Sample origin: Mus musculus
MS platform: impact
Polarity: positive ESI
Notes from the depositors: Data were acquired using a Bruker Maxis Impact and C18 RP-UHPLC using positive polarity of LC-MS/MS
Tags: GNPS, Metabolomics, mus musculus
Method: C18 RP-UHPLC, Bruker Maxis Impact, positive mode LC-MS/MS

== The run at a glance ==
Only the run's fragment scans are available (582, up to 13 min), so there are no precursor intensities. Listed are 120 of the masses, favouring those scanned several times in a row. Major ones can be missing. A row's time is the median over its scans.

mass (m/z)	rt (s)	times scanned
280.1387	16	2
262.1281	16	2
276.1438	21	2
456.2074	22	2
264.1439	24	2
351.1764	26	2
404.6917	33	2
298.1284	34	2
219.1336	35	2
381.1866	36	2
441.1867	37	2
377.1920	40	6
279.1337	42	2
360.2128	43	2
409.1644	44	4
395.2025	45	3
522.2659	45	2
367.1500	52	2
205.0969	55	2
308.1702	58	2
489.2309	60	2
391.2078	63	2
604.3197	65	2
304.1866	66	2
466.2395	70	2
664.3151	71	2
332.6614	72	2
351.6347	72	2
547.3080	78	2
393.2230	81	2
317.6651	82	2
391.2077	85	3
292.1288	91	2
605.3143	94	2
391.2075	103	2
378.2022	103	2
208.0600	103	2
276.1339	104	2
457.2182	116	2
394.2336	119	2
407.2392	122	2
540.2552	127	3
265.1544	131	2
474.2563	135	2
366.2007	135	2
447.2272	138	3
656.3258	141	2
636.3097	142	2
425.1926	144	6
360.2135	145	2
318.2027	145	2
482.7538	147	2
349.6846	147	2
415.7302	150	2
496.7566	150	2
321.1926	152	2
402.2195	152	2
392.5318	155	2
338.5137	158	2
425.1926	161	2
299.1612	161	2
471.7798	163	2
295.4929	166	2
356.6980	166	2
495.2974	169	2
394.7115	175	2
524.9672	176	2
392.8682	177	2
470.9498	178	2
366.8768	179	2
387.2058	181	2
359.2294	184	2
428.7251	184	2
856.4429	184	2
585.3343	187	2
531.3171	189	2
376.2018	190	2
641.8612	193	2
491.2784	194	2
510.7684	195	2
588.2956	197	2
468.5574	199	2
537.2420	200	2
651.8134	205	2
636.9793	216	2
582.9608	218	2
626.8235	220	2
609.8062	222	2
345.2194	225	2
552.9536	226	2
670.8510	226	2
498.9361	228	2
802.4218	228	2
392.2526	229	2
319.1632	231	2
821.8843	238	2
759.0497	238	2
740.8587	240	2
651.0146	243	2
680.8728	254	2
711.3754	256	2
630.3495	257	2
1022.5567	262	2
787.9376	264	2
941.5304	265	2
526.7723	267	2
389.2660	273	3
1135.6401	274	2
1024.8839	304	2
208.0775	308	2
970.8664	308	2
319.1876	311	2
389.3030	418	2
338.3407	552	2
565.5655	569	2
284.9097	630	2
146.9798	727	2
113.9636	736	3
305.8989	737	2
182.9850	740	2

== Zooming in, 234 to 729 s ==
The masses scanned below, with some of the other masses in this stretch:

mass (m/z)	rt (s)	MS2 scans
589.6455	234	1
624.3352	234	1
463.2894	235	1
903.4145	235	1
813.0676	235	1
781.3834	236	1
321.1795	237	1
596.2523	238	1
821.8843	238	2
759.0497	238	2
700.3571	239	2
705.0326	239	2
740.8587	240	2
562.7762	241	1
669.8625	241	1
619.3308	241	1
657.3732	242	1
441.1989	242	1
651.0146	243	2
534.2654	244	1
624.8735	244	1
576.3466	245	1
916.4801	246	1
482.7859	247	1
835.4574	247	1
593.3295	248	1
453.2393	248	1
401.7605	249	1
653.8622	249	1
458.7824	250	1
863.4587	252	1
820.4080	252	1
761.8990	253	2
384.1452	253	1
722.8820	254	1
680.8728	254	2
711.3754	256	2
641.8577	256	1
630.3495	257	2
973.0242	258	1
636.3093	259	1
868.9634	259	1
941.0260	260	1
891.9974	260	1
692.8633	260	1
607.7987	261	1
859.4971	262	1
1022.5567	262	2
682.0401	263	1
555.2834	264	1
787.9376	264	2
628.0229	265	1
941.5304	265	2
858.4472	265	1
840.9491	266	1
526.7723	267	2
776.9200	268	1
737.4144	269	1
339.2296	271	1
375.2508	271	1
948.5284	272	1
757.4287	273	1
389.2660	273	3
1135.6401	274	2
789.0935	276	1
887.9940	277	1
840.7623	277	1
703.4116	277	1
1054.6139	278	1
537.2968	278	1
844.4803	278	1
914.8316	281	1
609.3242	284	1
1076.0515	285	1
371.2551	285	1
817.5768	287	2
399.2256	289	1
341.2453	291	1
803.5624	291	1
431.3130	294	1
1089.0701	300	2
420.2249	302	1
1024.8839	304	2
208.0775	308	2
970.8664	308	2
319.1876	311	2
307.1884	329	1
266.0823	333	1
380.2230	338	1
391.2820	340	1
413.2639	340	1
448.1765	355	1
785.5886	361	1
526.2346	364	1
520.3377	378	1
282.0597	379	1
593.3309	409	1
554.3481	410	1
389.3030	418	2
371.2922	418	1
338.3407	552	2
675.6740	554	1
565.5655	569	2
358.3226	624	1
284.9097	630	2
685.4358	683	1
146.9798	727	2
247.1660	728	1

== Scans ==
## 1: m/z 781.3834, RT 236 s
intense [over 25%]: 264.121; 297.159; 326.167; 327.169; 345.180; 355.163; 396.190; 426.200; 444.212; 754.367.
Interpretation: Formula: undetermined. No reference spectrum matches.

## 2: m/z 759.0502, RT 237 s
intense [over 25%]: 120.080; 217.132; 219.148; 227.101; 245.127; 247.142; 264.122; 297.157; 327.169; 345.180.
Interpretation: Fragments with one fitting formula: 120.080 C8H10N+. Often a marker: 120.080 (phenylalanine immonium); isomers are possible. Formula: undetermined. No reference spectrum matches.

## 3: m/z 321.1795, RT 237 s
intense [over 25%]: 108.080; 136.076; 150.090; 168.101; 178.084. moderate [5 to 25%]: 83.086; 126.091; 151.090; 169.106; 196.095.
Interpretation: Ion C17H25N2O4+, likely [M+H]+ of C17H24N2O4; structure open.
Assigned peaks: 196.095 = C10H14NO3+; 178.084 = C10H12NO2+; 168.101 = C9H14NO2+; 150.090 = C9H12NO+; 136.076 = C8H10NO+; 126.091 = C7H12NO+; 108.080 = C7H10N+; 83.086 = C6H11+

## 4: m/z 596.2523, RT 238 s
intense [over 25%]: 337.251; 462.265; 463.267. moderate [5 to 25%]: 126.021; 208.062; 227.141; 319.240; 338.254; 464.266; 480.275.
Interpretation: [M+H]+ of C26H45NO10S2; a weak lead is 3-Sulfocholyltaurine, CC(CCC(=O)NCCS(=O)(=O)O)C1CCC2C3C(O)CC4CC(OS(=O)(=O)O)CCC4(C)C3CC(O)C12C or something close to it.
Candidates for C26H45NO10S2 [M+H]+, with the chance of each: 3-Sulfocholyltaurine, CC(CCC(=O)NCCS(=O)(=O)O)C1CCC2C3C(O)CC4CC(OS(=O)(=O)O)CCC4(C)C3CC(O)C12C, p=0.40; CC(CCC(=O)NCCS(=O)(=O)O)C1CCC2C3C(OS(=O)(=O)O)CC4CC(O)CCC4(C)C3CC(O)C12C, p=0.13; CC(CCC(=O)NCCS(=O)(=O)O)C1CCC2C3C(OS(=O)(=O)O)C(O)C4CC(O)CCC4(C)C3CCC12C, p=0.06; other, p=0.41
Assigned peaks: 337.251 = C24H33O+; 319.240 = C24H31+; 227.141 = C16H19O+; 208.062 = C7H14NO4S+; 126.021 = C2H8NO3S+

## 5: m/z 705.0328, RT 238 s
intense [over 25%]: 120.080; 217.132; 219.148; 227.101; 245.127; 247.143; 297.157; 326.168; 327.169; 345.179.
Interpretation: Formula: undetermined. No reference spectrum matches.

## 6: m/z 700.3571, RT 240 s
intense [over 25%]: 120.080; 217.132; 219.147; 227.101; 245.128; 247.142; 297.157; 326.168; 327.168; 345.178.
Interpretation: Fragments with one fitting formula: 120.080 C8H10N+. Often a marker: 120.080 (phenylalanine immonium); isomers are possible. Formula: undetermined. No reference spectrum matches.

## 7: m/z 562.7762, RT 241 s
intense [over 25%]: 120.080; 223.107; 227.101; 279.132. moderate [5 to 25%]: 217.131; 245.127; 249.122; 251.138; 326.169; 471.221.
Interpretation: Fragments with one fitting formula: 120.080 C8H10N+. Often a marker: 120.080 (phenylalanine immonium); isomers are possible. Formula: undetermined. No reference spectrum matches.

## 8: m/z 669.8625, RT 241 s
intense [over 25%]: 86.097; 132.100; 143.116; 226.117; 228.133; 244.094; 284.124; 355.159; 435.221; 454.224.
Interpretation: Fragments with one fitting formula: 86.097 C5H12N+. Often a marker: 86.097 (leucine or isoleucine immonium); isomers are possible. Formula: undetermined. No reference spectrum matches.

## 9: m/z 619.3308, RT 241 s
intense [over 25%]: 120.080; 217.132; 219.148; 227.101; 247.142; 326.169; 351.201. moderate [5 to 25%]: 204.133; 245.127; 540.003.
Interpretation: Fragments with one fitting formula: 120.080 C8H10N+. Often a marker: 120.080 (phenylalanine immonium); isomers are possible. Formula: undetermined. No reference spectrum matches.

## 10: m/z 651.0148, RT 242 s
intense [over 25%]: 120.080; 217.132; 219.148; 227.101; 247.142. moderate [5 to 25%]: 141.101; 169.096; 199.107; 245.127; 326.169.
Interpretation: Fragments with one fitting formula: 120.080 C8H10N+. Often a marker: 120.080 (phenylalanine immonium); isomers are possible. Formula: undetermined. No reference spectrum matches.

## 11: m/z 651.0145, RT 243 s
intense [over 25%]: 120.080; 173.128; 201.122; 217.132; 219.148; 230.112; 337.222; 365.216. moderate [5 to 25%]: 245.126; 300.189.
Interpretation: Fragments with one fitting formula: 120.080 C8H10N+. Often a marker: 120.080 (phenylalanine immonium); isomers are possible. Formula: undetermined. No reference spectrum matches.

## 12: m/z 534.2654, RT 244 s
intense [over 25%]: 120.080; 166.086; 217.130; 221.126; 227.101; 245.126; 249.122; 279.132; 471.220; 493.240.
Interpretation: Fragments with one fitting formula: 120.080 C8H10N+. Often a marker: 120.080 (phenylalanine immonium); isomers are possible. Formula: undetermined. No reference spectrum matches.

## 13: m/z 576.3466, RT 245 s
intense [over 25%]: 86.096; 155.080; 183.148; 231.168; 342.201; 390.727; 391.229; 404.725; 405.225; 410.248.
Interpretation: Best ion formula, uncertain: C28H46N7O6+. This spectrum alone may not be enough to confirm it.
Assigned peaks: 410.248 = C18H32N7O4+; 391.229 = C15H31N6O6+; 183.148 = C10H19N2O+; 86.096 = C5H12N+

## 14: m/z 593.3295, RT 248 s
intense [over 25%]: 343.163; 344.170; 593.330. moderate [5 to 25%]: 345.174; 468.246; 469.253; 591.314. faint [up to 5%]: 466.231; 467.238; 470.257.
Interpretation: Ion C33H45N4O6+, likely [M+H]+ of C33H44N4O6; structure open.
Candidates for C33H44N4O6 [M+H]+, with the chance of each: CCC1=C(C)C(=O)NC1CC1=NC(=Cc2[nH]c(CC3NC(=O)C(CC)C3C)c(C)c2CCC(=O)O)C(CCC(=O)O)=C1C (in silico), p=0.12; CCC=C(C)C(Cc1[nH]c(C=C2N=C(CC3NC(=O)C(C)=C3CC)C(C)=C2CCC(=O)O)c(CCC(=O)O)c1C)NC=O, p=0.04; other, p=0.84
Assigned peaks: 593.330 = C33H45N4O6+ (precursor); 469.253 = C28H37O6+; 468.246 = C26H34N3O5+; 343.163 = C19H23N2O4+

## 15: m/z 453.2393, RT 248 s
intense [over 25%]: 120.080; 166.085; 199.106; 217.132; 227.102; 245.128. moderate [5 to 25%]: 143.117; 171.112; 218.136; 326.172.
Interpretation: Fragments with one fitting formula: 120.080 C8H10N+. Often a marker: 120.080 (phenylalanine immonium); isomers are possible. Formula: undetermined. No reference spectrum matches.

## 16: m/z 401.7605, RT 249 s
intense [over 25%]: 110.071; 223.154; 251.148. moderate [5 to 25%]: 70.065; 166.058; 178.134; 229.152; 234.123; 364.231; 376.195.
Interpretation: Fragments with one fitting formula: 70.065 C4H8N+. Often a marker: 70.065 (proline immonium); isomers are possible. Formula: undetermined. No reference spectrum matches.

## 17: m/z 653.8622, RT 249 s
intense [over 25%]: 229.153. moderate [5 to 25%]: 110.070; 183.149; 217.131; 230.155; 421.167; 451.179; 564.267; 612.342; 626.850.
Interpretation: Losses from the precursor: HCN to 626.850. Formula: undetermined. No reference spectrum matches.

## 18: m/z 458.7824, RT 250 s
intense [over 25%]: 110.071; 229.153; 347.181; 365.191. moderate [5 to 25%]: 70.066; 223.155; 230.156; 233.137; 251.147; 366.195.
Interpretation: Fragments with one fitting formula: 70.066 C4H8N+. Often a marker: 70.066 (proline immonium); isomers are possible. Formula: undetermined. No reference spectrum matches.

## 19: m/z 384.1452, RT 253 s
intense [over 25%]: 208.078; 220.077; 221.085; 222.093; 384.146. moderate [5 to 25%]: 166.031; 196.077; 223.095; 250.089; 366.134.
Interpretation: Losses from the precursor: H2O to 366.134, C6H10O5 to 222.093. Formula candidates: C18H26NO6S+, score 0.82. The first would be C18H25NO6S as [M+H]+. Under C18H26NO6S+: assigned ions: 366.134 C18H24NO5S+, 250.089 C13H16NO2S+, 222.093 C12H16NOS+, 221.085 C9H17O4S+, 220.077 C12H14NOS+, 208.078 C11H14NOS+, 196.077 C10H14NOS+, 166.031 C8H8NOS+. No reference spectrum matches.

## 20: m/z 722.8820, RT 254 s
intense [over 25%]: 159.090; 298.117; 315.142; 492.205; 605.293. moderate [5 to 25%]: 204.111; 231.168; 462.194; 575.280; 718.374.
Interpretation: Formula: undetermined. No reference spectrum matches.

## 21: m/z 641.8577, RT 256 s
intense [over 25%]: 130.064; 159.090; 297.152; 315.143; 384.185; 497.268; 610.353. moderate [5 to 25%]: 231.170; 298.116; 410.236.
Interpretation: Formula: undetermined. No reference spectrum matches.

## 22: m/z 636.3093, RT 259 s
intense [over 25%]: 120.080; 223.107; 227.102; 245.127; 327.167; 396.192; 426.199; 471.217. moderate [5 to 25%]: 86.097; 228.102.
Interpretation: Fragments with one fitting formula: 86.097 C5H12N+. Often a marker: 86.097 (leucine or isoleucine immonium); isomers are possible. Formula: undetermined. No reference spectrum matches.

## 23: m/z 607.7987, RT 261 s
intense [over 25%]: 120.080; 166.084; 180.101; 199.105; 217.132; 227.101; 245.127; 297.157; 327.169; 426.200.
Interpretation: Formula: undetermined. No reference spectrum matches.

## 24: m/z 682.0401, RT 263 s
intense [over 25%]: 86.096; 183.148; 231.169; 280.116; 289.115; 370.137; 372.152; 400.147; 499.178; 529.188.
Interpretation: Fragments with one fitting formula: 86.096 C5H12N+. Often a marker: 86.096 (leucine or isoleucine immonium); isomers are possible. Formula: undetermined. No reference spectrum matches.

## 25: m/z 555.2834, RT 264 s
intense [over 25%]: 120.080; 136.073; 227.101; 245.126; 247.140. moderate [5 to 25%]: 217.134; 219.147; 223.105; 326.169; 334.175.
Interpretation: Formula: undetermined. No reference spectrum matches.

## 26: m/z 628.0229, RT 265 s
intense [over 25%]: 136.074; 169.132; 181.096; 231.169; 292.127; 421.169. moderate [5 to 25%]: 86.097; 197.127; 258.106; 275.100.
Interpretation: Fragments with one fitting formula: 86.097 C5H12N+. Often a marker: 86.097 (leucine or isoleucine immonium); isomers are possible. Formula: undetermined. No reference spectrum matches.

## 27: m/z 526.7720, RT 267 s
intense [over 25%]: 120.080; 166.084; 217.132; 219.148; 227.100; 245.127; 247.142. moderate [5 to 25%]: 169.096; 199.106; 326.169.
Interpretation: Formula: undetermined. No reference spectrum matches.

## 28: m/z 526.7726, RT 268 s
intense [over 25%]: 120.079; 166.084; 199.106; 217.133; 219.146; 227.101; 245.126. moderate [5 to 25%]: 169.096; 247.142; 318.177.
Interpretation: Formula: undetermined. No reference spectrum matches.

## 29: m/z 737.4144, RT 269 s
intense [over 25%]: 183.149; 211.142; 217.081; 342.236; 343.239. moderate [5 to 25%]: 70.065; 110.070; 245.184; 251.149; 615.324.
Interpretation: Fragments with one fitting formula: 70.065 C4H8N+. Often a marker: 70.065 (proline immonium); isomers are possible. Formula: undetermined. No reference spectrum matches.

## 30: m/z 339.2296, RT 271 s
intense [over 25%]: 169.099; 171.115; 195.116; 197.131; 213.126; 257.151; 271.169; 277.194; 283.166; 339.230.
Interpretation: The ion is C23H31O2+.
Assigned peaks: 339.230 = C23H31O2+ (precursor); 283.166 = C19H23O2+ (C4H8 lost); 277.194 = C21H25+ (C2H6O2 lost); 271.169 = C18H23O2+ (C5H8 lost); 257.151 = C17H21O2+ (C6H10 lost); 213.126 = C15H17O+; 197.131 = C15H17+; 195.116 = C15H15+; 171.115 = C13H15+

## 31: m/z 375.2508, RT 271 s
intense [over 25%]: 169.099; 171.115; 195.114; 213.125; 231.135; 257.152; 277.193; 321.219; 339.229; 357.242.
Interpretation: Level 3: related to the [M+H-H2O]+ ion of a known compound, CC(C=CC(=O)O)C1CCC2C3C(O)C(O)C4CC(O)CCC4(C)C3CCC12C, with -CH2 (-14.0157 Da). That gives C23H35O4+. Treat the relationship as a lead only.
Assigned peaks: 357.242 = C23H33O3+ (H2O lost); 339.229 = C23H31O2+ (2 H2O lost); 321.219 = C23H29O+ (3 H2O lost); 277.193 = C21H25+; 257.152 = C17H21O2+; 231.135 = C15H19O2+; 213.125 = C15H17O+; 195.114 = C15H15+; 171.115 = C13H15+; 169.099 = C13H13+

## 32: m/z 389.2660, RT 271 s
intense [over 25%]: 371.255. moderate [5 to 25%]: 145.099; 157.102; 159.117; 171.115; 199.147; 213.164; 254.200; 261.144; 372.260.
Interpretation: [M+H-2H2O]+ of C24H40O6; a weak lead is CC(CCC(=O)OO)C1CCC2C3C(O)CC4CC(O)CCC4(C)C3CC(O)C12C or something close to it.
Candidates for C24H40O6 [M+H-2H2O]+, with the chance of each: CC(CCC(=O)OO)C1CCC2C3C(O)CC4CC(O)CCC4(C)C3CC(O)C12C, p=0.20; CC(CCC(=O)O)C1(O)CCC2C3C(O)CC4CC(O)CCC4(C)C3CC(O)C21C, p=0.08; alpha-Phocaecholic acid, CC(CC(O)C(=O)O)C1CCC2C3C(O)CC4CC(O)CCC4(C)C3CC(O)C12C, p=0.07; CC12CCC(O)CC1CC(O)C1C2CC(O)C2(C)C(C(CO)CCC(=O)O)CCC12 (in silico), p=0.03; other, p=0.62
Assigned peaks: 371.255 = C24H35O3+ (H2O lost); 213.164 = C16H21+; 199.147 = C15H19+; 171.115 = C13H15+; 159.117 = C12H15+; 157.102 = C12H13+

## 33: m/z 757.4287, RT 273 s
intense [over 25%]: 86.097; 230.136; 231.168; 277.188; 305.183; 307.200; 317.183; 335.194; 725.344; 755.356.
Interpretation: Fragments with one fitting formula: 86.097 C5H12N+. Often a marker: 86.097 (leucine or isoleucine immonium); isomers are possible. Formula: undetermined. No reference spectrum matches.

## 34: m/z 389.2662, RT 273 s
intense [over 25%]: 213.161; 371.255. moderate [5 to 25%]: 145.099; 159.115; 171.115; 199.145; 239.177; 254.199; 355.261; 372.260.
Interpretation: Ion C24H37O4+, likely [M+H-2H2O]+ of C24H40O6; structure open.
Candidates for C24H40O6 [M+H-2H2O]+, with the chance of each: alpha-Phocaecholic acid, CC(CC(O)C(=O)O)C1CCC2C3C(O)CC4CC(O)CCC4(C)C3CC(O)C12C, p=0.25; CC(CCC(=O)OO)C1CCC2C3C(O)CC4CC(O)CCC4(C)C3CC(O)C12C, p=0.16; CC(CC(O)C(=O)O)C1CC(O)C2C3C(O)CC4CC(O)CCC4(C)C3CCC12C, p=0.04; other, p=0.55
Assigned peaks: 371.255 = C24H35O3+ (H2O lost); 239.177 = C18H23+; 213.161 = C16H21+; 171.115 = C13H15+; 159.115 = C12H15+; 145.099 = C11H13+

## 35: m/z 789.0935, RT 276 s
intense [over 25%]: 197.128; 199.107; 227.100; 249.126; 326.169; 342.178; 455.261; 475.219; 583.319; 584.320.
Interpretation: Formula: undetermined. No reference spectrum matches.

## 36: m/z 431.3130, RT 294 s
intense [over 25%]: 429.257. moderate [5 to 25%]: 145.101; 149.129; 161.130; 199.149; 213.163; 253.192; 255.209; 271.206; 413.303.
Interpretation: Best ion formula, uncertain: C27H43O4+. This scan alone may not settle the call. Much of the strong signal is not assigned to this ion.

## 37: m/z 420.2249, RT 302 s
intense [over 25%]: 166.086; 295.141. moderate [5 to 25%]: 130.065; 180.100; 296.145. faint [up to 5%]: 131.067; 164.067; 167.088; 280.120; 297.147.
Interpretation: Best ion formula, uncertain: C25H30N3O3+.
Assigned peaks: 295.141 = C18H19N2O2+; 180.100 = C10H14NO2+; 166.086 = C9H12NO2+; 130.065 = C9H8N+

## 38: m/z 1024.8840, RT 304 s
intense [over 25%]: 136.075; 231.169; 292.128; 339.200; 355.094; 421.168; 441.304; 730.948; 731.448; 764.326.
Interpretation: Formula: undetermined. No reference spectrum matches.

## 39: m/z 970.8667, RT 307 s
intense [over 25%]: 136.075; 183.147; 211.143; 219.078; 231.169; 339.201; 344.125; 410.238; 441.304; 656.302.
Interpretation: Formula: undetermined. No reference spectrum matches.

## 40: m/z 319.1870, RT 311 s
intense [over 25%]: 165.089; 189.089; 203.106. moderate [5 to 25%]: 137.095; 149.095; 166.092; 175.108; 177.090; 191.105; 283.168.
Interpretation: The ion is C19H27O4+. This scan alone may not settle the call. Much of the strong signal is not assigned to this ion.

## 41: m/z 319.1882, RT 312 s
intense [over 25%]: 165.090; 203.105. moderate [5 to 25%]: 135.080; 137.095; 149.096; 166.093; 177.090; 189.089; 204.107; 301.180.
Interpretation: Ion C19H27O4+, likely [M+H]+ of C19H26O4; structure open.
Assigned peaks: 301.180 = C19H25O3+ (H2O lost); 203.105 = C13H15O2+; 189.089 = C12H13O2+; 177.090 = C11H13O2+; 165.090 = C10H13O2+; 149.096 = C10H13O+; 137.095 = C9H13O+; 135.080 = C9H11O+

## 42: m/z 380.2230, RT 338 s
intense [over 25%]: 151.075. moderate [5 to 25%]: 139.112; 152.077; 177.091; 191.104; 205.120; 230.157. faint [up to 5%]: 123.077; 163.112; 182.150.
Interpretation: Ion C21H34NO3S+, likely [M+H]+ of C21H33NO3S; structure open.
Candidates for C21H33NO3S [M+H]+, with the chance of each: CSCCNC(=O)C(C)CCCC1(C)CCc2cc(O)c(C)c(C)c2O1 (in silico), p=0.20; other, p=0.80
Assigned peaks: 230.157 = C12H24NOS+; 205.120 = C13H17O2+; 177.091 = C11H13O2+; 151.075 = C9H11O2+; 139.112 = C9H15O+

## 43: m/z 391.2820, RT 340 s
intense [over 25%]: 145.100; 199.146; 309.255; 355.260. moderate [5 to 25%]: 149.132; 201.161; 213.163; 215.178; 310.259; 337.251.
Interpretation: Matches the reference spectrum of 12-Ketolithocholic acid. Formula C24H38O4, ion [M+H]+, structure CC(CCC(=O)O)C1CCC2C3CCC4CC(O)CCC4(C)C3CC(=O)C12C.
Assigned peaks: 355.260 = C24H35O2+ (2 H2O lost); 337.251 = C24H33O+ (3 H2O lost); 309.255 = C23H33+; 215.178 = C16H23+; 213.163 = C16H21+; 199.146 = C15H19+; 149.132 = C11H17+; 145.100 = C11H13+

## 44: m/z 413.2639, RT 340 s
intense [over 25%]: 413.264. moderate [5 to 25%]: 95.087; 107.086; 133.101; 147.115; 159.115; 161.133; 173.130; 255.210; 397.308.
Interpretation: Comes out with scan 43, and together they fit one molecule, C24H38O4, as [M+H]+ there and [M+Na]+ here. So this ion is probably C24H38NaO4+.
Assigned peaks: 413.264 = C24H38NaO4+ (precursor); 255.210 = C19H27+; 161.133 = C12H17+; 159.115 = C12H15+; 133.101 = C10H13+; 107.086 = C8H11+

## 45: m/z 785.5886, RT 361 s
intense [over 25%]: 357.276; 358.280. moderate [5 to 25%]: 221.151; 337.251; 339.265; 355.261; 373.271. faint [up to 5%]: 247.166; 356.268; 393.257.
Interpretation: The ion is C48H81O8+. Likely class: Steroids and steroid derivatives.
Assigned peaks: 393.257 = C30H33+; 373.271 = C24H37O3+; 357.276 = C24H37O2+; 355.261 = C24H35O2+; 339.265 = C24H35O+; 337.251 = C24H33O+

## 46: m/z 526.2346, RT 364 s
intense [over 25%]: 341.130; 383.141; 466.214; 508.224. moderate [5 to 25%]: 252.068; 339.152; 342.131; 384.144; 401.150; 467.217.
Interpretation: Level 4: C29H28FN7O2 | [M+H]+.
Assigned peaks: 508.224 = C29H27FN7O+ (H2O lost); 466.214 = C27H25FN7+ (C2H4O2 lost); 401.150 = C22H18FN6O+; 252.068 = C13H7FN5+

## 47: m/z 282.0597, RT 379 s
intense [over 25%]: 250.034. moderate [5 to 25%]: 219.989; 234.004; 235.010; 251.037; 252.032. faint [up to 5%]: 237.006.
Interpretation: Losses from the precursor: CH4O to 250.034. Formula candidates: C12H12NO7+, score 0.78; C13H16NO2S2+, score 0.19. The first would be C12H11NO7 as [M+H]+. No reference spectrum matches.

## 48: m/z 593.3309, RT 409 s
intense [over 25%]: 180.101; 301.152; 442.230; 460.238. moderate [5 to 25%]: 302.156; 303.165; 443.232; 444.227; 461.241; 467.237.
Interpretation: Ion C33H45N4O6+, likely [M+H]+ of C33H44N4O6; structure open.
Candidates for C33H44N4O6 [M+H]+, with the chance of each: Urobilinogen, CCC1=C(C)C(Cc2[nH]c(Cc3[nH]c(CC4NC(=O)C(C)=C4CC)c(C)c3CCC(=O)O)c(CCC(=O)O)c2C)NC1=O, p=0.46; CCC1=C(C)C(Cc2[nH]c(Cc3[nH]c(C=C4NC(O)C(C)C4CC)c(C)c3CCC(=O)O)c(CCC(=O)O)c2C)=NC1=O, p=0.04; CCC1=C(C)C(Cc2[nH]c(Cc3[nH]c(CC4NC(=O)C(C)C4CC)c(C)c3CCC(=O)O)c(CCC(=O)O)c2C)=NC1=O, p=0.04; C=CC1=C(C)C(Cc2[nH]c(Cc3[nH]c(CC4NC(=O)C(C)C4CC)c(C)c3CCC(=O)O)c(CCC(=O)O)c2C)NC1=O, p=0.03; CCC1=C(C)C(Cc2[nH]c(Cc3[nH]c(C=C4NC(=O)C(C)C4CC)c(C)c3CCC(O)O)c(CCC(=O)O)c2C)=NC1=O, p=0.03; other, p=0.40
Assigned peaks: 467.237 = C28H35O6+; 460.238 = C31H30N3O+; 444.227 = C27H30N3O3+; 442.230 = C24H32N3O5+; 303.165 = C12H23N4O5+; 301.152 = C17H21N2O3+; 180.101 = C10H14NO2+

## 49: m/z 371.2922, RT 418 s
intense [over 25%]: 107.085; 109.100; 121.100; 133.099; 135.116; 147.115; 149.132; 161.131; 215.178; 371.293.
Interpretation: The ion is C25H39O2+. Likely class: Steroids and steroid derivatives.
Assigned peaks: 371.293 = C25H39O2+ (precursor); 215.178 = C16H23+; 161.131 = C12H17+; 149.132 = C11H17+; 147.115 = C11H15+; 135.116 = C10H15+; 133.099 = C10H13+; 121.100 = C9H13+; 109.100 = C8H13+; 107.085 = C8H11+

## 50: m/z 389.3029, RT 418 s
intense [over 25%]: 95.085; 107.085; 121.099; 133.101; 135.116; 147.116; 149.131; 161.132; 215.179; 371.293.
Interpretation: The ion is C25H41O3+.
Candidates for C25H42O4 [M+H-H2O]+, with the chance of each: Methyl Deoxycholate, COC(=O)CCC(C)C1CCC2C3CCC4CC(O)CCC4(C)C3CC(O)C12C, p=0.23; COC1CCC2(C)C(CCC3C2CC(O)C2(C)C(C(C)CCC(=O)O)CCC32)C1, p=0.03; other, p=0.74
Assigned peaks: 371.293 = C25H39O2+ (H2O lost); 215.179 = C16H23+; 161.132 = C12H17+; 149.131 = C11H17+; 147.116 = C11H15+; 135.116 = C10H15+; 133.101 = C10H13+; 107.085 = C8H11+; 95.085 = C7H11+

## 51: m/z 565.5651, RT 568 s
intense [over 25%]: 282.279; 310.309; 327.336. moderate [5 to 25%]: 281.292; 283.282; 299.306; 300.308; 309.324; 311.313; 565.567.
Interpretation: Likely N-[2-(hexadecanoylamino)ethyl]octadecanamide, CCCCCCCCCCCCCCCCCC(=O)NCCNC(=O)CCCCCCCCCCCCCCC or a close isomer (C36H72N2O2, [M+H]+). Likely class: Fatty Acyls.
Assigned peaks: 565.567 = C36H73N2O2+ (precursor); 327.336 = C20H43N2O+; 310.309 = C20H40NO+; 309.324 = C20H41N2+; 299.306 = C18H39N2O+; 282.279 = C18H36NO+; 281.292 = C18H37N2+

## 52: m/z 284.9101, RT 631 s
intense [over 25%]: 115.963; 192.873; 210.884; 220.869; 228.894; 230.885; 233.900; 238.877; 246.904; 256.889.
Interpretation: Likely inorganic or metal-containing ion.

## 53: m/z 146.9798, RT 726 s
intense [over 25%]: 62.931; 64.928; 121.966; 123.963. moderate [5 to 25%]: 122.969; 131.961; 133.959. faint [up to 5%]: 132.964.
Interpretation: Likely inorganic or metal-containing ion.

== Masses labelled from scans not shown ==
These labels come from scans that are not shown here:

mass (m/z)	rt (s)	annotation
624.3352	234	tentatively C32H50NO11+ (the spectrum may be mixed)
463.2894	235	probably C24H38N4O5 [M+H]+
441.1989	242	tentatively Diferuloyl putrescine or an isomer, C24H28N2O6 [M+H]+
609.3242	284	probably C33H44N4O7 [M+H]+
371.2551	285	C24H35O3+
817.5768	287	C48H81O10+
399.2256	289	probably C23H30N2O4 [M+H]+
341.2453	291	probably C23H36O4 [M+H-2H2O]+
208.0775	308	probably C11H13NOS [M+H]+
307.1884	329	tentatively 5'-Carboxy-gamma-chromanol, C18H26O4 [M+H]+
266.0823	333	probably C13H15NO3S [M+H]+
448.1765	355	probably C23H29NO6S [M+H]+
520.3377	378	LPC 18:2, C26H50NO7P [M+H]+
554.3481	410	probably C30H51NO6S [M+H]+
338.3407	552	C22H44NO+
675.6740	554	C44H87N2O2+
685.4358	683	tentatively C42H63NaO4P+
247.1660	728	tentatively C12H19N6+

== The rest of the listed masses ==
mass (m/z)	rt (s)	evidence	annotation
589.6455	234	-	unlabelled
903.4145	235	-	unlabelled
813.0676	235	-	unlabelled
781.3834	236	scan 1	unlabelled
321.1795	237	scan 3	probably C17H24N2O4 [M+H]+
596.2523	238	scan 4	tentatively 3-Sulfocholyltaurine or an isomer, C26H45NO10S2 [M+H]+
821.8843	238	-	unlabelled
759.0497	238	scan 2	unlabelled
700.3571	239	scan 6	unlabelled
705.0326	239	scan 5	unlabelled
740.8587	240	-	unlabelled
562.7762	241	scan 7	unlabelled
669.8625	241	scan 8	unlabelled
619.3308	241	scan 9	unlabelled
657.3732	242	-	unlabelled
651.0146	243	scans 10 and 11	unlabelled
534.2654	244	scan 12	unlabelled
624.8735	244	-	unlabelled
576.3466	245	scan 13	tentatively C28H46N7O6+
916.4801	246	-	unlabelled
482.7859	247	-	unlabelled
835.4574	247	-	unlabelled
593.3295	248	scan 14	probably C33H44N4O6 [M+H]+
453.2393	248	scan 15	unlabelled
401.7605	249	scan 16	unlabelled
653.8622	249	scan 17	unlabelled
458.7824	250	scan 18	unlabelled
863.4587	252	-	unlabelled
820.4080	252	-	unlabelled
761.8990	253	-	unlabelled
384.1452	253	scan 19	unlabelled
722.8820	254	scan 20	unlabelled
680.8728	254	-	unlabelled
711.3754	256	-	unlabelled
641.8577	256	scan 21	unlabelled
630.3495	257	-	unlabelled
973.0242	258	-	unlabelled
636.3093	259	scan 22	unlabelled
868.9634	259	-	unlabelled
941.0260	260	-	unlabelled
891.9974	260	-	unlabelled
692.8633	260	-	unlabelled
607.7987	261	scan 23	unlabelled
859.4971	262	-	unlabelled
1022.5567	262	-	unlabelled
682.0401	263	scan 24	unlabelled
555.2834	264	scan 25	unlabelled
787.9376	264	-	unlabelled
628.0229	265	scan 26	unlabelled
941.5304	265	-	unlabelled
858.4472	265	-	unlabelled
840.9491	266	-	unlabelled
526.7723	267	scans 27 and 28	unlabelled
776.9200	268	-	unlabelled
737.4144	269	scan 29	unlabelled
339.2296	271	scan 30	C23H31O2+
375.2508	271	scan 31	C23H35O4+
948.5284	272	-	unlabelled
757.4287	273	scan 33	unlabelled
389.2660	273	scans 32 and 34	tentatively CC(CCC(=O)OO)C1CCC2C3C(O)CC4CC(O)CCC4(C)C3CC(O)C12C or an isomer, C24H40O6 [M+H-2H2O]+
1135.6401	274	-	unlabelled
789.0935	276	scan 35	unlabelled
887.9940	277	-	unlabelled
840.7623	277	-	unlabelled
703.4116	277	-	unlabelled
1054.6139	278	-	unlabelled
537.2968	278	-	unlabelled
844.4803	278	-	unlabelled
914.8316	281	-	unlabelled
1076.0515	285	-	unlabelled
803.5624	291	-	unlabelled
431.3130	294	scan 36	tentatively C27H43O4+ (the spectrum may be mixed)
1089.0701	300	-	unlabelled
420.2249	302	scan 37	tentatively C25H30N3O3+
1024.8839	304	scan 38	unlabelled
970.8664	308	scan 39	unlabelled
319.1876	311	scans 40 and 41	probably C19H26O4 [M+H]+
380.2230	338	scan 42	probably C21H33NO3S [M+H]+
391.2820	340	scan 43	putatively 12-Ketolithocholic acid, C24H38O4 [M+H]+
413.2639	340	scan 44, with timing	probably [M+Na]+ of the molecule that gives 391.2820 (putatively 12-Ketolithocholic acid)
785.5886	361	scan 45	C48H81O8+
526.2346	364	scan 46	probably C29H28FN7O2 [M+H]+
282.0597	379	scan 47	unlabelled
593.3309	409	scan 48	probably C33H44N4O6 [M+H]+
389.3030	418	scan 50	C25H41O3+
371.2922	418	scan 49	C25H39O2+
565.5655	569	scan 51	likely N-[2-(hexadecanoylamino)ethyl]octadecanamide or an isomer, C36H72N2O2 [M+H]+, usually a lab contaminant
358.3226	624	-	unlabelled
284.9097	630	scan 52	probably an inorganic or metal-containing ion
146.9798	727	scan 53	probably an inorganic or metal-containing ion

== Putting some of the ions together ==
- At 340 s, 2 masses probably come from one molecule, putatively 12-Ketolithocholic acid (C24H38O4): 391.2820 [M+H]+ and 413.2639 [M+Na]+.